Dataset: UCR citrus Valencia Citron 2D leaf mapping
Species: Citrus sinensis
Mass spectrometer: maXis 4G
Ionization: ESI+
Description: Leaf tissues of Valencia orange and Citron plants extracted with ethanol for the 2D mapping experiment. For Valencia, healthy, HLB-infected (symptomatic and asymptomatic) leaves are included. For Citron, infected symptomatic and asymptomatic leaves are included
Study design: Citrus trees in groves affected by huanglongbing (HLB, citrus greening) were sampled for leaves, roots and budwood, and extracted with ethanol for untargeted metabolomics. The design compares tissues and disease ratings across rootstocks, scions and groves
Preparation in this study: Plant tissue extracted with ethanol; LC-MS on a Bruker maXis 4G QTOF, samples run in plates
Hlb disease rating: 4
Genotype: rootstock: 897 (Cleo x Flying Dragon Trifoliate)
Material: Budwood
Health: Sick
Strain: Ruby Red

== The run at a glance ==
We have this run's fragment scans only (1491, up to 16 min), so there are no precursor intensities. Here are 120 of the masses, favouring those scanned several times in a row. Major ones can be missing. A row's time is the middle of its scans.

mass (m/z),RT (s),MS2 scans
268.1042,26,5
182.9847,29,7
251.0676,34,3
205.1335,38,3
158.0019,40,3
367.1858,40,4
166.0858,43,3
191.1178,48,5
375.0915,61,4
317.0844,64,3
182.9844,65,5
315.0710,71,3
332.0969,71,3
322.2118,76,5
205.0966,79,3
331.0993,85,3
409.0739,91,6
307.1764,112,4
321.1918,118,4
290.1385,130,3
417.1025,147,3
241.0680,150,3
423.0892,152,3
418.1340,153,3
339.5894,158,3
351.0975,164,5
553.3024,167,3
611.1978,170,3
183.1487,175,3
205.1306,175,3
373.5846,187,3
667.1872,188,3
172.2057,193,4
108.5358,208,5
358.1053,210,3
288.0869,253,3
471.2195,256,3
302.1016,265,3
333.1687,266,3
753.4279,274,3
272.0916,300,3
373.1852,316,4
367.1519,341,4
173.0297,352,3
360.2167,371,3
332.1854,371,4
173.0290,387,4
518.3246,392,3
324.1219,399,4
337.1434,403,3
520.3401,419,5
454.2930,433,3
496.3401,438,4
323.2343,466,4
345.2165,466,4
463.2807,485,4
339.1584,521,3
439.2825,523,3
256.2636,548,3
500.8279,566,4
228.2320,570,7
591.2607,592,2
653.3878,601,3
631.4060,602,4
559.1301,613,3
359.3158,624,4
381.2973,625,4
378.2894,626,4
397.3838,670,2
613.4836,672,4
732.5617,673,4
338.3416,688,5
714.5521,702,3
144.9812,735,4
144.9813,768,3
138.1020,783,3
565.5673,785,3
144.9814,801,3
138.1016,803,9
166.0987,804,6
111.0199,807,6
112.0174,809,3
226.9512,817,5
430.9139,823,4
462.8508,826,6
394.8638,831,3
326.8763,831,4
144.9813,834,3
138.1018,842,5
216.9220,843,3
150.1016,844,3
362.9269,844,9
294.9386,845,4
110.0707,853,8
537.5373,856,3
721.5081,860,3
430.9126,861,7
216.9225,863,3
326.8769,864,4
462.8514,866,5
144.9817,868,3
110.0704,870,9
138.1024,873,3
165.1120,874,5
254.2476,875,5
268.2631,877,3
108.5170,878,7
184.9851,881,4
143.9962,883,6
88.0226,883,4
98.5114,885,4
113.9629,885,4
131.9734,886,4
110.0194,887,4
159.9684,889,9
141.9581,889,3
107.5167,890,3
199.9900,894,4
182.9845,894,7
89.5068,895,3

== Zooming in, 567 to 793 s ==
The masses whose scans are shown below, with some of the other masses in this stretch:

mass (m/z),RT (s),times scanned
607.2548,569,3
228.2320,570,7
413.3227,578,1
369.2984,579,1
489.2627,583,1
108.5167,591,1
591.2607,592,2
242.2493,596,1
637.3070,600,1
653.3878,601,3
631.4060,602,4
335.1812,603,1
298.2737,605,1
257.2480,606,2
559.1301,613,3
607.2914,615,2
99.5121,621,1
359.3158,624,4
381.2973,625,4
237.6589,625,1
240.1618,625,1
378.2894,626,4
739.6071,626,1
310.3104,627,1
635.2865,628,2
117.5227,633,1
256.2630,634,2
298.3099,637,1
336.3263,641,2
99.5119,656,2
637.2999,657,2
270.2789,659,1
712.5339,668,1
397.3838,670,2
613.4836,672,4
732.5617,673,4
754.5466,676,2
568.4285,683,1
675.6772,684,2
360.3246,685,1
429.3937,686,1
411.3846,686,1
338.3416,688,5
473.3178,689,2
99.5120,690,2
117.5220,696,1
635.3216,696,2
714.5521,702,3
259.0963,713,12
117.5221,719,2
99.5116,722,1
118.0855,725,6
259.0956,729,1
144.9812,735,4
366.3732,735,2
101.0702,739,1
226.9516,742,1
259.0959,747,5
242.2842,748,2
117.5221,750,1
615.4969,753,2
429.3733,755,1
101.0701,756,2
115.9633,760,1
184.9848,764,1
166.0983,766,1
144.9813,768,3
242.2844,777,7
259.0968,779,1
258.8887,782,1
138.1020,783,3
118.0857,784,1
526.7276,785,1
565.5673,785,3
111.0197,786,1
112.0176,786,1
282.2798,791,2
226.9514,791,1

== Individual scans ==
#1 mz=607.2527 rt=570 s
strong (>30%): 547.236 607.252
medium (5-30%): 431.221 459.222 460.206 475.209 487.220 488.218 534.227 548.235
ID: Precursor loses C5H8O4 to 475.209, C6H8O6 to 431.221.

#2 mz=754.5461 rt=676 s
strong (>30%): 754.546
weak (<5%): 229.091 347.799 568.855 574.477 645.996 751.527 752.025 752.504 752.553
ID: The ion is C40H77NNaO10+. Another ion of the same compound would help confirm this.

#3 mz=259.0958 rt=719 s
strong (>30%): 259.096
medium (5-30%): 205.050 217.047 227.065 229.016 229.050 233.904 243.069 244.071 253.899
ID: Precursor loses C3H6 to 217.047. Tentative composition C15H15O4+.

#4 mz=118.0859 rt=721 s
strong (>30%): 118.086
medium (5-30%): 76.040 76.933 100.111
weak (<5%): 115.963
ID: Precursor loses C3H6 to 76.040. Tentative composition C5H12NO2+.

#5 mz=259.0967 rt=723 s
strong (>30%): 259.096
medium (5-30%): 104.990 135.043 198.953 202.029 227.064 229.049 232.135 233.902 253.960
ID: Fragment formulas: 229.049 C13H9O4+, 135.043 C8H7O2+. Tentative composition C15H15O4+.

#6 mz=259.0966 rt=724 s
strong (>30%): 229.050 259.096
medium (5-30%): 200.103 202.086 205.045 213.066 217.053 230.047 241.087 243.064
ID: Precursor loses H2O to 241.087. Ion C15H15O4+, likely [M+H]+ of C15H14O4; structure open.

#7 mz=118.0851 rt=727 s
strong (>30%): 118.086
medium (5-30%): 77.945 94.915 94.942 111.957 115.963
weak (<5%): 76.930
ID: Tentative composition C5H12NO2+. A better scan would help confirm this.

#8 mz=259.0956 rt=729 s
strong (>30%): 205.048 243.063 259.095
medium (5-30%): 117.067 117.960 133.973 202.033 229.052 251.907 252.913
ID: Tentative composition C15H15O4+.

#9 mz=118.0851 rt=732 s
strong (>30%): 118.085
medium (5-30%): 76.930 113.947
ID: The ion is C5H12NO2+. A better scan would help confirm this.

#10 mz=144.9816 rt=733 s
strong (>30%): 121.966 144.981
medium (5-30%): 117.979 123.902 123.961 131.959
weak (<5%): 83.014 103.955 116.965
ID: Reads as inorganic or metal-containing ion.

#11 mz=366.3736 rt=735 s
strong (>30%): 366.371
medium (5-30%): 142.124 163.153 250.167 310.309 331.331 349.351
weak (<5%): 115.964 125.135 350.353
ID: Precursor loses C4H8 to 310.309. Tentative composition C24H48NO+.

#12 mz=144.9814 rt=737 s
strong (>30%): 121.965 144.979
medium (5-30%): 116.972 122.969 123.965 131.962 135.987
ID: Reads as inorganic or metal-containing ion.

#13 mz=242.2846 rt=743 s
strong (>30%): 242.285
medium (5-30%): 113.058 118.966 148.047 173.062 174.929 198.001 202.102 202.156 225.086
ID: Tentative composition C16H36N+.

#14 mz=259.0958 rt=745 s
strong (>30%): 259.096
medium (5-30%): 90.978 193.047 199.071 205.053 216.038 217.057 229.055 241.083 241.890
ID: Ion C15H15O4+, likely [M+H]+ of C15H14O4; structure open.

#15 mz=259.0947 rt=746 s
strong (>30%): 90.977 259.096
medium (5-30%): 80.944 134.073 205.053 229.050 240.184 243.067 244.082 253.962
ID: The ion is C15H15O4+. A better scan would help confirm this.

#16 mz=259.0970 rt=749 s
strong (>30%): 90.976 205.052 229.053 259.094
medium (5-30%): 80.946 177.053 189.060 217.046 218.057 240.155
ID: Tentative composition C15H15O4+. Much of the strong signal is not assigned to this ion.

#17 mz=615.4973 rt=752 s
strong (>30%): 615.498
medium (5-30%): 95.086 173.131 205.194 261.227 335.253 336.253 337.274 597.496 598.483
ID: Tentative composition C39H67O5+.

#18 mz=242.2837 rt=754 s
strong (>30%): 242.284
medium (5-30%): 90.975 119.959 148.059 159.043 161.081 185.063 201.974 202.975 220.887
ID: Tentative composition C16H36N+.

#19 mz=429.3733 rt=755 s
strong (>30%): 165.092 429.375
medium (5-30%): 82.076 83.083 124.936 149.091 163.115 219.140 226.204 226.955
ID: Tentative composition C29H49O2+.

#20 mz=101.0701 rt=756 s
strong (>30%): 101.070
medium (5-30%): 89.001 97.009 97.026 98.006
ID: Tentative composition C4H9N2O+. A better scan would help confirm this.

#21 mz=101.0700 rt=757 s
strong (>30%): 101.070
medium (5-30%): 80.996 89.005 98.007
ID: Tentative composition C4H9N2O+. A better scan would help confirm this.

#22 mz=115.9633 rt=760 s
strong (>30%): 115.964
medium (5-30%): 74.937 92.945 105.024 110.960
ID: Reads as inorganic or metal-containing ion. A better scan would help confirm this.

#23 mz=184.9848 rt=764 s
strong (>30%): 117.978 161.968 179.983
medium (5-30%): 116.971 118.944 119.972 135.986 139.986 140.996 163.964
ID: Reads as inorganic or metal-containing ion. A better scan would help confirm this.

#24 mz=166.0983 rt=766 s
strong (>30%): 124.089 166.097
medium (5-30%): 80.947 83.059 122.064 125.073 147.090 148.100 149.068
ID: Precursor loses C2H2O to 124.089. Tentative composition C8H12N3O+. A better scan would help confirm this.

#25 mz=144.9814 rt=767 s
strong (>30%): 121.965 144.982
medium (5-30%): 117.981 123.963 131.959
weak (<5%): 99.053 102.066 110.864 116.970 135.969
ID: Reads as inorganic or metal-containing ion.

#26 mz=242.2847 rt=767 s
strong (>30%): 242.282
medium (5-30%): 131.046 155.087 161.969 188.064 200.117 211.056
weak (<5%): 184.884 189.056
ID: Tentative composition C16H36N+.

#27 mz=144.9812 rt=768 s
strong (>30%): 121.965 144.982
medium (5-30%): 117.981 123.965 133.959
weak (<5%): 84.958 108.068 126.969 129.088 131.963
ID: Reads as inorganic or metal-containing ion.

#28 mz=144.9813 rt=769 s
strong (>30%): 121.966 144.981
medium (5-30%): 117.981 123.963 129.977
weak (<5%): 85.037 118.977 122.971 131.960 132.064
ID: Reads as inorganic or metal-containing ion.

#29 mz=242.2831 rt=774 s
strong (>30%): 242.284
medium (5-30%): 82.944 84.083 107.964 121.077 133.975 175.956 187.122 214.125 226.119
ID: Tentative composition C16H36N+. A better scan would help confirm this.

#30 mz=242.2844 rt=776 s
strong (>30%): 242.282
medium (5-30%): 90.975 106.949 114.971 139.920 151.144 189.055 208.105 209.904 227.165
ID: Tentative composition C16H36N+.

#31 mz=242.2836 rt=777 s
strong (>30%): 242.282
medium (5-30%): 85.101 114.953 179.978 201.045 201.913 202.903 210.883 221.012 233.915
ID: Tentative composition C16H36N+. A better scan would help confirm this.

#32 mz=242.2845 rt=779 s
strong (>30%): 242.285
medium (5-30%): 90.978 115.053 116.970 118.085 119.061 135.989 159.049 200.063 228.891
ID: Tentative composition C16H36N+.

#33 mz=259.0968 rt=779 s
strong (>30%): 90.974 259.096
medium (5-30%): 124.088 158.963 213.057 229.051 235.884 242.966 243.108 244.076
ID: The ion is C15H15O4+. A better scan would help confirm this.

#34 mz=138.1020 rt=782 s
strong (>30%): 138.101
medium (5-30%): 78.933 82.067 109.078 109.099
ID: Tentative composition C7H12N3+. A better scan would help confirm this.

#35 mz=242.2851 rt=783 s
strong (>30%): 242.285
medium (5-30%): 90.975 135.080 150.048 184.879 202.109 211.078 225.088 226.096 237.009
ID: The ion is C16H36N+. A better scan would help confirm this.

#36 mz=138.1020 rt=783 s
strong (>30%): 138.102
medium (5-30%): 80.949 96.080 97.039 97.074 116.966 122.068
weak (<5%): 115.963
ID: Tentative composition C7H12N3+. A better scan would help confirm this.

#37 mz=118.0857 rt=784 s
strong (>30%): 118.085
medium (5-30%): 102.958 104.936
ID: Tentative composition C5H12NO2+.

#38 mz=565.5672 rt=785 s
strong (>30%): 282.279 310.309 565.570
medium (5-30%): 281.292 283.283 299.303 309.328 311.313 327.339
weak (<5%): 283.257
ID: Likely N-[2-(hexadecanoylamino)ethyl]octadecanamide, CCCCCCCCCCCCCCCCCC(=O)NCCNC(=O)CCCCCCCCCCCCCCC or a close isomer (C36H72N2O2, [M+H]+). Likely class: Fatty Acyls.

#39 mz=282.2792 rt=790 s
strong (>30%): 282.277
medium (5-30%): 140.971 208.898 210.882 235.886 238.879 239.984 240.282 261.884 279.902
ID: Tentative composition C18H36NO+. A better scan would help confirm this.

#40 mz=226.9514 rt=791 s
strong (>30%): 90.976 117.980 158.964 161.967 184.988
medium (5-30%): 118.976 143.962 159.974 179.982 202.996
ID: Reads as salt cluster ion.

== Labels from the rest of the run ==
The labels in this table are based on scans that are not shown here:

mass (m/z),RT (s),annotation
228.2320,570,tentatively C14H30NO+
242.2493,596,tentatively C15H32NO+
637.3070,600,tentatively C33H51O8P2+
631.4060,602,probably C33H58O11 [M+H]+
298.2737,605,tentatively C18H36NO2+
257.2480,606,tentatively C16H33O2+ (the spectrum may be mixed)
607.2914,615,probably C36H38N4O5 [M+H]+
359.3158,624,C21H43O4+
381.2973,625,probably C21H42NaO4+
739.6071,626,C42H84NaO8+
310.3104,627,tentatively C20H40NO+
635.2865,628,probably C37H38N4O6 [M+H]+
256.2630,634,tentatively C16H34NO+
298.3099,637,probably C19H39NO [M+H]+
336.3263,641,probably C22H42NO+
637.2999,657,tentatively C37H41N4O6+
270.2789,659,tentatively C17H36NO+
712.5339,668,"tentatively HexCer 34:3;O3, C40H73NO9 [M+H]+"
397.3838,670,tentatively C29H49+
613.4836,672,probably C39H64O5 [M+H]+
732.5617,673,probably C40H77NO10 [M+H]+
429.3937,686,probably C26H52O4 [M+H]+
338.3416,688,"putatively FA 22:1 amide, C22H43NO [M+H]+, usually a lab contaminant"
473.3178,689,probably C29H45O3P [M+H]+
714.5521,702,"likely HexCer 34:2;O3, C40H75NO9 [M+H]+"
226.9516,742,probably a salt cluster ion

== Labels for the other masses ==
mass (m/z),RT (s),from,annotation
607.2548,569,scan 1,no label
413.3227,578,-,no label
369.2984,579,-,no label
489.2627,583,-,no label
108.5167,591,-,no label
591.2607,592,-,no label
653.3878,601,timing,probably [M+Na]+ of the molecule that gives 631.4060 (C33H58O11)
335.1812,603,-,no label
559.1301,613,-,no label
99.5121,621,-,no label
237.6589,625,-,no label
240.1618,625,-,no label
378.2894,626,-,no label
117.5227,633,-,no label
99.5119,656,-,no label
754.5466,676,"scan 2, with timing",probably [M+Na]+ of the molecule that gives 732.5617 (C40H77NO10)
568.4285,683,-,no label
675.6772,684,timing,"probably [2M+H]+ of the molecule that gives 338.3416 (putatively FA 22:1 amide), usually a lab contaminant"
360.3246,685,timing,"probably [M+Na]+ of the molecule that gives 338.3416 (putatively FA 22:1 amide), usually a lab contaminant"
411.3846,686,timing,probably [M+H-H2O]+ of the molecule that gives 429.3937 (C26H52O4)
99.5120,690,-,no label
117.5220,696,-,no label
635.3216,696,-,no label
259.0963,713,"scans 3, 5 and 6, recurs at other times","probably C15H14O4 [M+H]+ (perhaps background, or a peak's tail)"
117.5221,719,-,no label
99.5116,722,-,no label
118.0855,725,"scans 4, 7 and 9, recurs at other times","tentatively C5H12NO2+ (perhaps background, or a peak's tail)"
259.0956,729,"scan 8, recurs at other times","tentatively C15H15O4+ (perhaps background, or a peak's tail)"
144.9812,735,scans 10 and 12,probably an inorganic or metal-containing ion
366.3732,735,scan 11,tentatively C24H48NO+
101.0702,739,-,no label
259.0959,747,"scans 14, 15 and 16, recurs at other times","probably C15H14O4 [M+H]+ (perhaps background, or a peak's tail)"
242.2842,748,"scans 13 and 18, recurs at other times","tentatively C16H36N+ (perhaps background, or a peak's tail)"
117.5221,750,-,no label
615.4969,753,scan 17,tentatively C39H67O5+
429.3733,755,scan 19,tentatively C29H49O2+
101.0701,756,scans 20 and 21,tentatively C4H9N2O+
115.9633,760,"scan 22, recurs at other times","probably an inorganic or metal-containing ion (perhaps background, or a peak's tail)"
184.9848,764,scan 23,probably an inorganic or metal-containing ion
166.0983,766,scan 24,tentatively C8H12N3O+
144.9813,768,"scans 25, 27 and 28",probably an inorganic or metal-containing ion
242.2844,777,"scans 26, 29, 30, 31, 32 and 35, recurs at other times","tentatively C16H36N+ (perhaps background, or a peak's tail)"
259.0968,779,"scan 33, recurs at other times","probably C15H15O4+ (perhaps background, or a peak's tail)"
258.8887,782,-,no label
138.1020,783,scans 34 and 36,tentatively C7H12N3+
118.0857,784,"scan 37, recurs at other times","tentatively C5H12NO2+ (perhaps background, or a peak's tail)"
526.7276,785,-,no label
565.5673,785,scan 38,"likely N-[2-(hexadecanoylamino)ethyl]octadecanamide or an isomer, C36H72N2O2 [M+H]+, usually a lab contaminant"
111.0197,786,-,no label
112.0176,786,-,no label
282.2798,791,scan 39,tentatively C18H36NO+
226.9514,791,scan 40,probably a salt cluster ion

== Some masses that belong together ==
- At 602 s, 2 masses probably come from one molecule, C33H58O11: 631.4060 [M+H]+ and 653.3878 [M+Na]+.
- At 673 s, 2 masses probably come from one molecule, C40H77NO10: 732.5617 [M+H]+ and 754.5466 [M+Na]+.
- At 686 s, 2 masses probably come from one molecule, C26H52O4: 429.3937 [M+H]+ and 411.3846 [M+H-H2O]+.
- At 688 s, 3 masses probably come from one molecule, putatively FA 22:1 amide (C22H43NO), usually a lab contaminant: 338.3416 [M+H]+, 360.3246 [M+Na]+ and 675.6772 [2M+H]+.